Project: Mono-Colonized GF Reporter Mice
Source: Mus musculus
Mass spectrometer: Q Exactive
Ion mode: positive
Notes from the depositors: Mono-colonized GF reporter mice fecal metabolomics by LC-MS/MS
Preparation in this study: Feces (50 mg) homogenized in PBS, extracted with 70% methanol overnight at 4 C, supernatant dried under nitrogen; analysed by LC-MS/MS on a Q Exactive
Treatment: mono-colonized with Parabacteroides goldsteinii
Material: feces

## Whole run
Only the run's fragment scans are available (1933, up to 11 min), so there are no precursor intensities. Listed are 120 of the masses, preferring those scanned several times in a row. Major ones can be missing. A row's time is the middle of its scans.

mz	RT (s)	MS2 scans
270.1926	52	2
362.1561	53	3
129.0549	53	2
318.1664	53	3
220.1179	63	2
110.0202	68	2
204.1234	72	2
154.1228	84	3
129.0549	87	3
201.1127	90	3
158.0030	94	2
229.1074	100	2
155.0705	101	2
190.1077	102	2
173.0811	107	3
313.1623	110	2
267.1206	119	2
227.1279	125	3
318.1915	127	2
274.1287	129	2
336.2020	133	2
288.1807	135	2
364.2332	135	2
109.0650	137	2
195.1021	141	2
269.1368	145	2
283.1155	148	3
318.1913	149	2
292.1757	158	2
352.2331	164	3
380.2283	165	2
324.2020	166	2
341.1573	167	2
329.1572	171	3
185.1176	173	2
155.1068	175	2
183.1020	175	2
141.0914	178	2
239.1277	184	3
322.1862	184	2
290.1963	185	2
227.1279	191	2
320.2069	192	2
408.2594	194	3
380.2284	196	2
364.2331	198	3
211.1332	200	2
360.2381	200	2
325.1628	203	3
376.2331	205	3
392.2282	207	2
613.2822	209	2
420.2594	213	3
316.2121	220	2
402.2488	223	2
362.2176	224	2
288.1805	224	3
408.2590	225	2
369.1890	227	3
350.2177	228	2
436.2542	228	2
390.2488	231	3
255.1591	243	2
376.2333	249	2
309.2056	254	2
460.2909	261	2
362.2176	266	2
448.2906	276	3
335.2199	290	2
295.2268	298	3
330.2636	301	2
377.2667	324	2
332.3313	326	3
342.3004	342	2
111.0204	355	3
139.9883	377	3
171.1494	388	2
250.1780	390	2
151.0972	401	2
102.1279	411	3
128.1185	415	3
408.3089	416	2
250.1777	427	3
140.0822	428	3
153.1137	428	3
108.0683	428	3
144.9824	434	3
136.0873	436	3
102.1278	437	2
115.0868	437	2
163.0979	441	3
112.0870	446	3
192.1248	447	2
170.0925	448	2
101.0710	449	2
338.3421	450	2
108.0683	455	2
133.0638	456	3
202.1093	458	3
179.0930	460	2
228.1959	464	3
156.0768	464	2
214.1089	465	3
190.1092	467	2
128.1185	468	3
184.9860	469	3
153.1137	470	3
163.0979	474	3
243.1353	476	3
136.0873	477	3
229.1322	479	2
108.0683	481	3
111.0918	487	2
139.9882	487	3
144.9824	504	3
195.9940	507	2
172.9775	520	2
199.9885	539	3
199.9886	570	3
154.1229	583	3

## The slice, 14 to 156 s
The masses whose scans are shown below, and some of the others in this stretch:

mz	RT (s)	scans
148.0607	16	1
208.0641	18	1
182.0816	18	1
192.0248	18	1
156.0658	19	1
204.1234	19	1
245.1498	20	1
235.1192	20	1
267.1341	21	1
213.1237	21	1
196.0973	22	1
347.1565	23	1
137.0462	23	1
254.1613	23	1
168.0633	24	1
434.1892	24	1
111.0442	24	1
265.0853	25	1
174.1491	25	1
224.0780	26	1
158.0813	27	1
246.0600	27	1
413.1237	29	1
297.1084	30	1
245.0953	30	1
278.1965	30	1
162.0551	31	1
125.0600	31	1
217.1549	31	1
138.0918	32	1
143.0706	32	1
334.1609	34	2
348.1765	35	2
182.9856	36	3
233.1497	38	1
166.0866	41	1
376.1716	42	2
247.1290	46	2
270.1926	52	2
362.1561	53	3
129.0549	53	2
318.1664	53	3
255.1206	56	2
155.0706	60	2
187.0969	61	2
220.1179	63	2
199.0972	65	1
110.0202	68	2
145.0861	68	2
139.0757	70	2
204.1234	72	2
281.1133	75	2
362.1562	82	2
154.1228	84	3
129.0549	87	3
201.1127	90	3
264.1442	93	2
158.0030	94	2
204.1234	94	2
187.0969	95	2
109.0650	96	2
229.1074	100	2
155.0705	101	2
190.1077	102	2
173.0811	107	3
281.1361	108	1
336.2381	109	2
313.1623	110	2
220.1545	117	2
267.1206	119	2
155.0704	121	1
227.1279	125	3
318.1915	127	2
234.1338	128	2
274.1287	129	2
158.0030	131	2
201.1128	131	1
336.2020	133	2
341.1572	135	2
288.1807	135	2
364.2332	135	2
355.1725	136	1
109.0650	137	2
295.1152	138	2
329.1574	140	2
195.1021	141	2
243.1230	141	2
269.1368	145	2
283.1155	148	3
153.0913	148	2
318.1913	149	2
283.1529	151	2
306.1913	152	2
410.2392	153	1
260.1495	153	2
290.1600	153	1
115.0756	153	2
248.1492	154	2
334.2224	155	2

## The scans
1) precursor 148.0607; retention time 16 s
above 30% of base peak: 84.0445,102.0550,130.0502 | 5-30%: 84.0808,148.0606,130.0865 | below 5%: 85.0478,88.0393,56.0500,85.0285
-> Level 2: glutamic acid | C5H9NO4 | [M+H]+ | NC(CCC(=O)O)C(=O)O No standard was run, so an isomer is possible.
Annotated peaks: 56.0500: C3H6N+ loss of C2H4O4; 84.0445: C4H6NO+ loss of CH2O2 + H2O; 85.0285: C4H5O2+ loss of CH5NO2; 102.0550: C4H8NO2+ loss of CH2O2; 130.0502: C5H8NO3+ loss of H2O; 148.0606: C5H10NO4+ precursor

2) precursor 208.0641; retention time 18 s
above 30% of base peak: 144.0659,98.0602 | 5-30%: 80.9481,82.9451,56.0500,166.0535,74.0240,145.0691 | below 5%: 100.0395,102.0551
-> Tentatively N-Acetylmethionine sulfoxide, CC(=O)NC(CCS(C)=O)C(=O)O (C7H13NO4S, [M+H]+). Confidence 0.65.
Possible structures for C7H13NO4S [M+H]+ (probability): N-Acetylmethionine sulfoxide, CC(=O)NC(CCS(C)=O)C(=O)O, p=0.65; something else, p=0.35
Annotated peaks: 56.0500: C3H6N+; 74.0240: C2H4NO2+; 98.0602: C5H8NO+; 144.0659: C6H10NO3+ loss of CH4OS; 166.0535: C5H12NO3S+ loss of C2H2O

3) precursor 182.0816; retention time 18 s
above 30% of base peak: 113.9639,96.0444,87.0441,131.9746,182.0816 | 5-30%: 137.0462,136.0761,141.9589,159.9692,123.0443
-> Tentative composition C9H12NO3+. Much of the strong signal is not assigned to this ion.

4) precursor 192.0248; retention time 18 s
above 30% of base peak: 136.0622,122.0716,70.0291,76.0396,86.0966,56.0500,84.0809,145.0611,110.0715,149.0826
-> Comes out with scan 1, and the two masses fit one molecule, C5H9NO4, as [M+H]+ there and [M+2Na-H]+ here. Without that clue: Unassigned.

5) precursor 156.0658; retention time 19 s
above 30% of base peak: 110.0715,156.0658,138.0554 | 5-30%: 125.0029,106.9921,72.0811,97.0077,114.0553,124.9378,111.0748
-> Tentative composition C7H10NO3+. May be an in-source fragment.

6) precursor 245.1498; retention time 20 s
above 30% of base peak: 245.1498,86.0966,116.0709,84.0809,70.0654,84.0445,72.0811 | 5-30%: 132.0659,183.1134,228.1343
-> Likely formula C11H20N2O4 ([M+H]+, ion C11H21N2O4+). Confidence 0.71.
Annotated peaks: 70.0654: C4H8N+; 72.0811: C4H10N+; 84.0445: C4H6NO+; 84.0809: C5H10N+; 86.0966: C5H12N+; 116.0709: C5H10NO2+; 132.0659: C5H10NO3+; 183.1134: C9H15N2O2+ loss of C2H6O2; 245.1498: C11H21N2O4+ precursor

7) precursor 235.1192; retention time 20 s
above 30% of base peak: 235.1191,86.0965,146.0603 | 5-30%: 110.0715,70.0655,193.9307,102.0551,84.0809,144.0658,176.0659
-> Tentative composition C11H15N4O2+. Confidence 0.69.
Possible structures for C11H14N4O2 [M+H]+ (probability): Cyclo(his-pro), O=C1C(Cc2cnc[nH]2)N=C(O)C2CCCN12, p=0.34; something else, p=0.66
Annotated peaks: 70.0655: C4H8N+; 84.0809: C5H10N+; 86.0965: C5H12N+; 102.0551: C4H8NO2+; 110.0715: C5H8N3+; 146.0603: C9H8NO+ loss of C2H7N3O; 235.1191: C11H15N4O2+ precursor

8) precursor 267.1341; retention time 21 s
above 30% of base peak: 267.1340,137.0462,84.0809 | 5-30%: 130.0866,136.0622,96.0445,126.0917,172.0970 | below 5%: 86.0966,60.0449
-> Ion formula C13H19N2O4+; adduct and structure open. Confidence 0.94. Likely class: Carboxylic acids and derivatives. A better scan would help confirm this.
Possible structures for C13H18N2O4 [M+H]+ (probability): CC(=O)NC(CCCCn1ccc(=O)cc1)C(=O)O (in silico), p=0.10; CC(=O)NC(CCCC[n+]1cccc(O)c1)C(=O)[O-] (in silico), p=0.03; something else, p=0.87
Annotated peaks: 60.0449: C2H6NO+; 84.0809: C5H10N+; 86.0966: C5H12N+; 96.0445: C5H6NO+; 126.0917: C7H12NO+; 130.0866: C6H12NO2+; 172.0970: C8H14NO3+ loss of C5H5NO; 267.1340: C13H19N2O4+ precursor

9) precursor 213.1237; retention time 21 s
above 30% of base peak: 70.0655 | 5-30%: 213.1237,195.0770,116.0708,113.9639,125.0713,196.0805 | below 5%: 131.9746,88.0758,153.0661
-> [M+H]+ of C10H16N2O3; probably Pro-Pro, O=C(O)C1CCCN1C(=O)C1CCCN1 or a near isomer. Confidence 0.70.
Annotated peaks: 70.0655: C4H8N+; 116.0708: C5H10NO2+ loss of C5H7NO; 125.0713: C6H9N2O+ loss of C4H8O2; 213.1237: C10H17N2O3+ precursor

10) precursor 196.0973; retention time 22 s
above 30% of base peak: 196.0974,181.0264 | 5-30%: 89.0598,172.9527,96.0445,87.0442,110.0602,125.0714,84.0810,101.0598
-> Tentative composition C10H14NO3+. A better scan would help confirm this.

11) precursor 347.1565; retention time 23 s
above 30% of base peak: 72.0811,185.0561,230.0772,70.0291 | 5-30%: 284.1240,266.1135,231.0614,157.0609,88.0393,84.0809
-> Likely formula C13H22N4O7 ([M+H]+, ion C13H23N4O7+). Confidence 0.90.
Possible structures for C13H22N4O7 [M+H]+ (probability): Asp-Asn-Val, CC(C)C(NC(=O)C(CC(N)=O)NC(=O)C(N)CC(=O)O)C(=O)O, p=0.07; Asn-Asp-Val, CC(C)C(NC(=O)C(CC(=O)O)NC(=O)C(N)CC(N)=O)C(=O)O, p=0.06; something else, p=0.87
Annotated peaks: 70.0291: C3H4NO+; 72.0811: C4H10N+; 84.0809: C5H10N+; 88.0393: C3H6NO2+; 157.0609: C6H9N2O3+; 185.0561: C7H9N2O4+; 230.0772: C8H12N3O5+; 231.0614: C8H11N2O6+; 266.1135: C12H16N3O4+; 284.1240: C12H18N3O5+ loss of CH5NO2

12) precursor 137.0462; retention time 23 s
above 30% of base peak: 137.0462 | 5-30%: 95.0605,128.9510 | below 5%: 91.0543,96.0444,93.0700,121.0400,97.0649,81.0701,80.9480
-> Tentative composition C5H5N4O+.

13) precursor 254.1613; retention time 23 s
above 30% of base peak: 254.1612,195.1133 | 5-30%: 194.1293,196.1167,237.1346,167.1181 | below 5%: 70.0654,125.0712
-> [M+H]+ of C11H19N5O2; a weak lead is Verpacamide A, NC(N)=NCCCC1NC(=O)C2CCCN2C1=O or something close to it. Confidence 0.60.
Annotated peaks: 167.1181: C9H15N2O+ loss of C2H5N3O; 194.1293: C10H16N3O+ loss of CH4N2O; 195.1133: C10H15N2O2+ loss of CH5N3; 237.1346: C11H17N4O2+ loss of NH3; 254.1612: C11H20N5O2+ precursor

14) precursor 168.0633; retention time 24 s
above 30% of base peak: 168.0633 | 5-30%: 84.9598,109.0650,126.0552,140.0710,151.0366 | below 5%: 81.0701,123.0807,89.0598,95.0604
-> Ion formula C6H11NNaO3+; adduct and structure open. Another ion of the same compound would help confirm this.

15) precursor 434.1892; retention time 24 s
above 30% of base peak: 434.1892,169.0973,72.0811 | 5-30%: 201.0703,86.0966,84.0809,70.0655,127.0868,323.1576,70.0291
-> Likely formula C17H31N5O4S2 ([M+H]+, ion C17H32N5O4S2+). A better scan would help confirm this. Confidence 0.81.
Annotated peaks: 70.0291: C3H4NO+; 70.0655: C4H8N+; 72.0811: C4H10N+; 84.0809: C5H10N+; 86.0966: C5H12N+; 127.0868: C6H11N2O+; 169.0973: C8H13N2O2+; 323.1576: C12H27N4O2S2+; 434.1892: C17H32N5O4S2+ precursor

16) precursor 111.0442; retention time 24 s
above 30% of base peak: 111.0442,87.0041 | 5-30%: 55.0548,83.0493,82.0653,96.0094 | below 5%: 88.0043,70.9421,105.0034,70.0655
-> Likely formula C6H6O2 ([M+H]+, ion C6H7O2+).

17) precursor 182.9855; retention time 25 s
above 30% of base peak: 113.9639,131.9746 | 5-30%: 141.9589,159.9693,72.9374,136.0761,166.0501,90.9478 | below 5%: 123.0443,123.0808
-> Reads as inorganic or metal-containing ion. Confidence 0.80.

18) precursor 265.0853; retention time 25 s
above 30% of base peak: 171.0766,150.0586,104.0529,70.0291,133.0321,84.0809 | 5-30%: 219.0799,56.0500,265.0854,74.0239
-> [M+H]+ of C9H16N2O5S, probably CSCCC(NC(=O)CC(N)C(=O)O)C(=O)O. Confidence 0.79.
Possible structures for C9H16N2O5S [M+H]+ (probability): CSCCC(NC(=O)CC(N)C(=O)O)C(=O)O, p=0.79; something else, p=0.21
Annotated peaks: 56.0500: C3H6N+; 70.0291: C3H4NO+; 74.0239: C2H4NO2+; 84.0809: C5H10N+; 104.0529: C4H10NS+; 133.0321: C5H9O2S+ from *C(CCSC)C(=O)O; 150.0586: C5H12NO2S+ from *NC(CCSC)C(=O)O; 171.0766: C7H11N2O3+ loss of C2H6O2S; 219.0799: C8H15N2O3S+ loss of CH2O2; 265.0854: C9H17N2O5S+ precursor

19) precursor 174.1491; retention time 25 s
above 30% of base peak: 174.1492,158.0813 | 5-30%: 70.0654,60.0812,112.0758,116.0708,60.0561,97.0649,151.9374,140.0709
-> Ion formula C9H20NO2+; adduct and structure open. Confidence 0.91.
Annotated peaks: 60.0812: C3H10N+; 70.0654: C4H8N+; 97.0649: C6H9O+; 112.0758: C6H10NO+; 116.0708: C5H10NO2+ loss of C4H10; 174.1492: C9H20NO2+ precursor

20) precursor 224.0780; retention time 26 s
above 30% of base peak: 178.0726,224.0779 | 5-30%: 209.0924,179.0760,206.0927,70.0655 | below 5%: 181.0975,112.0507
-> Tentatively 2-[(6-oxo-1,7-dihydropurin-2-yl)amino]propanoic acid, CC(Nc1nc2nc[nH]c2c(=O)[nH]1)C(=O)O (C8H9N5O3, [M+H]+). Confidence 0.57.
Possible structures for C8H9N5O3 [M+H]+ (probability): 2-[(6-oxo-1,7-dihydropurin-2-yl)amino]propanoic acid, CC(Nc1nc2nc[nH]c2c(=O)[nH]1)C(=O)O, p=0.57; something else, p=0.43
Annotated peaks: 70.0655: C4H8N+; 178.0726: C7H8N5O+ loss of CH2O2; 224.0779: C8H10N5O3+ precursor

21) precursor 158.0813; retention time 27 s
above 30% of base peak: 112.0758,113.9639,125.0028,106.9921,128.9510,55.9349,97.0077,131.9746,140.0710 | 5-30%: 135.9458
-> Likely formula C7H11NO3 ([M+H]+, ion C7H12NO3+). Much of the strong signal is not assigned to this ion.

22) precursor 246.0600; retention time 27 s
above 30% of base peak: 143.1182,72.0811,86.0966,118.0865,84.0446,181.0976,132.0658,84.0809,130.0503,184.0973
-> Comes out with scan 20, and the two masses fit one molecule, C8H9N5O3, as [M+H]+ there and [M+Na]+ here. Going by this scan only: Small ions: 132.0658 C5H10NO3+, 130.0503 C5H8NO3+, 118.0865 C5H12NO2+, 84.0809 C5H10N+, 84.0446 C4H6NO+, 72.0811 C4H10N+.

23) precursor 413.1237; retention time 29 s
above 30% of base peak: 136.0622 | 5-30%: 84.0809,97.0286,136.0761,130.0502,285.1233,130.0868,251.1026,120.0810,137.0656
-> Likely formula C15H20N6O6S ([M+H]+, ion C15H21N6O6S+). Confidence 0.88.
Possible structures for C15H20N6O6S [M+H]+ (probability): CC(=O)NC(CSCC1OC(n2cnc3c(N)ncnc32)C(O)C1O)C(=O)O (in silico), p=0.16; something else, p=0.84
Annotated peaks: 84.0809: C5H10N+; 97.0286: C5H5O2+; 120.0810: C8H10N+; 130.0502: C5H8NO3+; 130.0868: C6H12NO2+; 136.0622: C5H6N5+; 136.0761: C8H10NO+; 251.1026: C12H15N2O4+; 285.1233: C14H15N5O2+•

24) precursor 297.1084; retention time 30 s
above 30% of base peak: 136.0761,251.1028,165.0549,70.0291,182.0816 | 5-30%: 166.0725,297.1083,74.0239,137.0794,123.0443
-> Tentatively NC(CC(=O)NC(Cc1ccc(O)cc1)C(=O)O)C(=O)O (C13H16N2O6, [M+H]+). Confidence 0.62.
Possible structures for C13H16N2O6 [M+H]+ (probability): NC(CC(=O)NC(Cc1ccc(O)cc1)C(=O)O)C(=O)O, p=0.62; Aspartyltyrosine, NC(CC(=O)O)C(=O)NC(Cc1ccc(O)cc1)C(=O)O, p=0.09; something else, p=0.29
Annotated peaks: 70.0291: C3H4NO+; 74.0239: C2H4NO2+; 123.0443: C7H7O2+; 136.0761: C8H10NO+; 165.0549: C9H9O3+; 182.0816: C9H12NO3+; 251.1028: C12H15N2O4+ loss of CH2O2; 297.1083: C13H17N2O6+ precursor

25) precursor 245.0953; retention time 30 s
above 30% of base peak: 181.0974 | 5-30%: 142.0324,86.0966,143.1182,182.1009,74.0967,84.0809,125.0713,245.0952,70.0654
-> [M+H]+ of C10H16N2O3S; a weak lead is Cyclo(L-Pro-OMet), C[S+]([O-])CCC1NC(=O)C2CCCN2C1=O or something close to it. Confidence 0.59.
Annotated peaks: 70.0654: C4H8N+; 74.0967: C4H12N+; 84.0809: C5H10N+; 86.0966: C5H12N+; 125.0713: C6H9N2O+; 142.0324: C6H8NOS+; 143.1182: C7H15N2O+; 181.0974: C9H13N2O2+ loss of CH4OS; 245.0952: C10H17N2O3S+ precursor

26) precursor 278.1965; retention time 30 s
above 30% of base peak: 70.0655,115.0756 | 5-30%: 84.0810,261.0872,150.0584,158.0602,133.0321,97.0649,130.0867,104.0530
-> Tentative formulas, best first: C13H28NO5+ 0.35. Small ions: 130.0867 C6H12NO2+, 115.0756 C6H11O2+, 84.0810 C5H10N+, 70.0655 C4H8N+.

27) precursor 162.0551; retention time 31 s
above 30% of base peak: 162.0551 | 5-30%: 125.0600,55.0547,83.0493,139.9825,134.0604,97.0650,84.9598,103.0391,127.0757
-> Ion formula C9H8NO2+; adduct and structure open. A better scan would help confirm this.

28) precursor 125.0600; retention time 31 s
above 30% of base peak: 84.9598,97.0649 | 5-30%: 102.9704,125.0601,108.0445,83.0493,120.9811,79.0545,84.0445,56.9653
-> Ion formula C7H9O2+; adduct and structure open. Much of the strong signal is not assigned to this ion.

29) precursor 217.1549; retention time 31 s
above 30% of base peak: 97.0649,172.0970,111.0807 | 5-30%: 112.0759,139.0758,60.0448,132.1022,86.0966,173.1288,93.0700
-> Likely formula C10H17NO3 ([M+NH4]+, ion C10H21N2O3+). Confidence 0.79.
Annotated peaks: 60.0448: C2H6NO+; 86.0966: C5H12N+; 93.0700: C7H9+; 97.0649: C6H9O+; 111.0807: C7H11O+; 112.0759: C6H10NO+; 132.1022: C6H14NO2+ loss of C4H7NO; 139.0758: C8H11O2+; 172.0970: C8H14NO3+ loss of C2H7N; 173.1288: C8H17N2O2+ loss of C2H4O

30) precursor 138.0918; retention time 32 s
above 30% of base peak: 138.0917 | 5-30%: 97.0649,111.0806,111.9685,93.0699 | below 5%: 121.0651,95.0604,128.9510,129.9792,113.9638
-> Ion formula C8H12NO+; adduct and structure open. A better scan would help confirm this. Confidence 0.98.
Annotated peaks: 93.0699: C7H9+ loss of CH3NO; 97.0649: C6H9O+ loss of C2H3N; 111.0806: C7H11O+ loss of HCN; 121.0651: C8H9O+ loss of NH3; 138.0917: C8H12NO+ precursor

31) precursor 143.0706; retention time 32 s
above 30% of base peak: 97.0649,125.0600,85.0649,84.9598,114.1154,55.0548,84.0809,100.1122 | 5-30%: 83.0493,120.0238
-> Losses from the precursor: H2O to 125.0600, CH2O2 to 97.0649, C2H4O2 to 83.0493. Small ions: 125.0600 C7H9O2+, 97.0649 C6H9O+, 85.0649 C5H9O+, 83.0493 C5H7O+, 55.0548 C4H7+.

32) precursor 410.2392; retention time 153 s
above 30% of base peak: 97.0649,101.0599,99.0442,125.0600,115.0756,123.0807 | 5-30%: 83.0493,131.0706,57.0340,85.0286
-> Likely formula C18H32O9 ([M+NH4]+, ion C18H36NO9+). Confidence 0.91.
Annotated peaks: 57.0340: C3H5O+; 83.0493: C5H7O+; 85.0286: C4H5O2+; 97.0649: C6H9O+; 99.0442: C5H7O2+; 101.0599: C5H9O2+; 115.0756: C6H11O2+; 125.0600: C7H9O2+; 131.0706: C6H11O3+

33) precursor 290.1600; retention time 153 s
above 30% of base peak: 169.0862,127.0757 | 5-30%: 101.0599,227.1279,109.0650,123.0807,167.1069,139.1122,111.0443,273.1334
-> Ion formula C13H24NO6+; adduct and structure open. Confidence 0.99.
Annotated peaks: 101.0599: C5H9O2+; 109.0650: C7H9O+; 111.0443: C6H7O2+; 127.0757: C7H11O2+; 139.1122: C9H15O+; 167.1069: C10H15O2+; 169.0862: C9H13O3+; 227.1279: C12H19O4+ loss of CH5NO2; 273.1334: C13H21O6+ loss of NH3

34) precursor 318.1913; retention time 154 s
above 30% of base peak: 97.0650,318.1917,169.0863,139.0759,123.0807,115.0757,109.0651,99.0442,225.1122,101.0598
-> Ion formula C15H28NO6+; adduct and structure open. Confidence 0.94.
Annotated peaks: 97.0650: C6H9O+; 99.0442: C5H7O2+; 101.0598: C5H9O2+; 109.0651: C7H9O+; 115.0757: C6H11O2+; 139.0759: C8H11O2+; 169.0863: C9H13O3+; 225.1122: C12H17O4+; 318.1917: C15H28NO6+ precursor

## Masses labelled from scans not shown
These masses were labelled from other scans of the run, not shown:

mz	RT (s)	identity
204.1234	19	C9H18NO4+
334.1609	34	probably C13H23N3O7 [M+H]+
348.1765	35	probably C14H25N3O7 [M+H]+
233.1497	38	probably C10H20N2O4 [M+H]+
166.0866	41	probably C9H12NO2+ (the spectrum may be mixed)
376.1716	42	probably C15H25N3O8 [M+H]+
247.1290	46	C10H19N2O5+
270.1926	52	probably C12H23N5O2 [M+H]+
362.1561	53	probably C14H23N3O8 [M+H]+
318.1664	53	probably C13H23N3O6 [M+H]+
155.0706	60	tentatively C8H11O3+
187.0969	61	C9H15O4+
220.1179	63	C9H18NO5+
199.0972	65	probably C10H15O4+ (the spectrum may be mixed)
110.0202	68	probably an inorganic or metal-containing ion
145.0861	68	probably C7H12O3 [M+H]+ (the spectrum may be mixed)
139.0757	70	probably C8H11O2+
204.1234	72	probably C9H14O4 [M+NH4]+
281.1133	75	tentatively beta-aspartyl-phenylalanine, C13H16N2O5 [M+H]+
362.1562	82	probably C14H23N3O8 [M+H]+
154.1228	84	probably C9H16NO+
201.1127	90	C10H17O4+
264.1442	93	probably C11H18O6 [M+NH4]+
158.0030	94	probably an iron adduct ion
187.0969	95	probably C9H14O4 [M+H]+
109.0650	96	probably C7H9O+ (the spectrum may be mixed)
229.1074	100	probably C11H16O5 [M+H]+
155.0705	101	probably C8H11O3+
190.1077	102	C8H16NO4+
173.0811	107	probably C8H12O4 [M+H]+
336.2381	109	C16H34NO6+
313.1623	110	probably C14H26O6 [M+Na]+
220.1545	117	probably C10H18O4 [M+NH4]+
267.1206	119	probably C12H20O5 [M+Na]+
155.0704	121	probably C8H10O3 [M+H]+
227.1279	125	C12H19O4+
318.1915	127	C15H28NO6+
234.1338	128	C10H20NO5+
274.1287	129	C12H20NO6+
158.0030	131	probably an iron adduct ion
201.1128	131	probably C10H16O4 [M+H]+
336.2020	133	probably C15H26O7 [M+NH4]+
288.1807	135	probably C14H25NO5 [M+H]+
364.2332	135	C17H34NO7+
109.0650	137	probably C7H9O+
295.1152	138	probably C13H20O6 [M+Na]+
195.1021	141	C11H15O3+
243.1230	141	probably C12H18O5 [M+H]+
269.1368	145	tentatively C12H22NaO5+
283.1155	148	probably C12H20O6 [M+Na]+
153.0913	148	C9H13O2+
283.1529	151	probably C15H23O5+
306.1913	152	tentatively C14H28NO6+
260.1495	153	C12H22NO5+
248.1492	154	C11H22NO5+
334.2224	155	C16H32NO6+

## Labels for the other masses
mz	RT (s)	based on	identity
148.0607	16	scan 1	putatively glutamic acid, C5H9NO4 [M+H]+
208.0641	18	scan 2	tentatively N-Acetylmethionine sulfoxide, C7H13NO4S [M+H]+
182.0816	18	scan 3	tentatively C9H12NO3+ (the spectrum may be mixed)
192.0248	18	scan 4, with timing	probably [M+2Na-H]+ of the molecule that gives 148.0607 (putatively glutamic acid)
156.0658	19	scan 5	tentatively C7H10NO3+
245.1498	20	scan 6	probably C11H20N2O4 [M+H]+
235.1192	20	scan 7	tentatively C11H15N4O2+
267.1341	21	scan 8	probably C13H19N2O4+
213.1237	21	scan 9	likely Pro-Pro or an isomer, C10H16N2O3 [M+H]+
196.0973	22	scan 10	tentatively C10H14NO3+
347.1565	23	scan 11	probably C13H22N4O7 [M+H]+
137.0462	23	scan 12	tentatively C5H5N4O+
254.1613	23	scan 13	tentatively Verpacamide A or an isomer, C11H19N5O2 [M+H]+
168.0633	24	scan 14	probably C6H11NNaO3+
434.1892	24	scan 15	probably C17H31N5O4S2 [M+H]+
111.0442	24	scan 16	probably C6H6O2 [M+H]+
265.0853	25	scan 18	likely CSCCC(NC(=O)CC(N)C(=O)O)C(=O)O, C9H16N2O5S [M+H]+
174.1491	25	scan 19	C9H20NO2+
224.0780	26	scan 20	tentatively 2-[(6-oxo-1,7-dihydropurin-2-yl)amino]propanoic acid, C8H9N5O3 [M+H]+
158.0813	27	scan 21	probably C7H11NO3 [M+H]+ (the spectrum may be mixed)
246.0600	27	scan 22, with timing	probably [M+Na]+ of the molecule that gives 224.0780 (C8H9N5O3)
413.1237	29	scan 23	probably C15H20N6O6S [M+H]+
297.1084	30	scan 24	tentatively NC(CC(=O)NC(Cc1ccc(O)cc1)C(=O)O)C(=O)O, C13H16N2O6 [M+H]+
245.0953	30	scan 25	tentatively Cyclo(L-Pro-OMet) or an isomer, C10H16N2O3S [M+H]+
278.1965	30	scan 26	not assigned
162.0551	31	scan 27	probably C9H8NO2+
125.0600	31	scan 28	probably C7H9O2+ (the spectrum may be mixed)
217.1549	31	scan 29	probably C10H17NO3 [M+NH4]+
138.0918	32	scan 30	probably C8H12NO+
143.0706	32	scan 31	not assigned
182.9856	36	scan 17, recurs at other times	probably an inorganic or metal-containing ion (perhaps background, or a peak's tail)
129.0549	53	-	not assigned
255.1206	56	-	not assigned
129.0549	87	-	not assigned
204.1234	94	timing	probably [M+NH4]+ of the molecule that gives 187.0969 (C9H14O4)
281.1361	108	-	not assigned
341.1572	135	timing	probably [M+Na]+ of the molecule that gives 336.2020 (C15H26O7)
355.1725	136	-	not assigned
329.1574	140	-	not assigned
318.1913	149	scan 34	C15H28NO6+
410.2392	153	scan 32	probably C18H32O9 [M+NH4]+
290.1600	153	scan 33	C13H24NO6+
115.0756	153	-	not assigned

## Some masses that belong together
- At 16 s, 2 masses probably come from one molecule, putatively glutamic acid (C5H9NO4): 148.0607 [M+H]+ and 192.0248 [M+2Na-H]+.
- At 26 s, 2 masses probably come from one molecule, tentatively 2-[(6-oxo-1,7-dihydropurin-2-yl)amino]propanoic acid (C8H9N5O3): 224.0780 [M+H]+ and 246.0600 [M+Na]+.
- At 95 s, 2 masses probably come from one molecule, C9H14O4: 187.0969 [M+H]+ and 204.1234 [M+NH4]+.
- At 133 s, 2 masses probably come from one molecule, C15H26O7: 336.2020 [M+NH4]+ and 341.1572 [M+Na]+.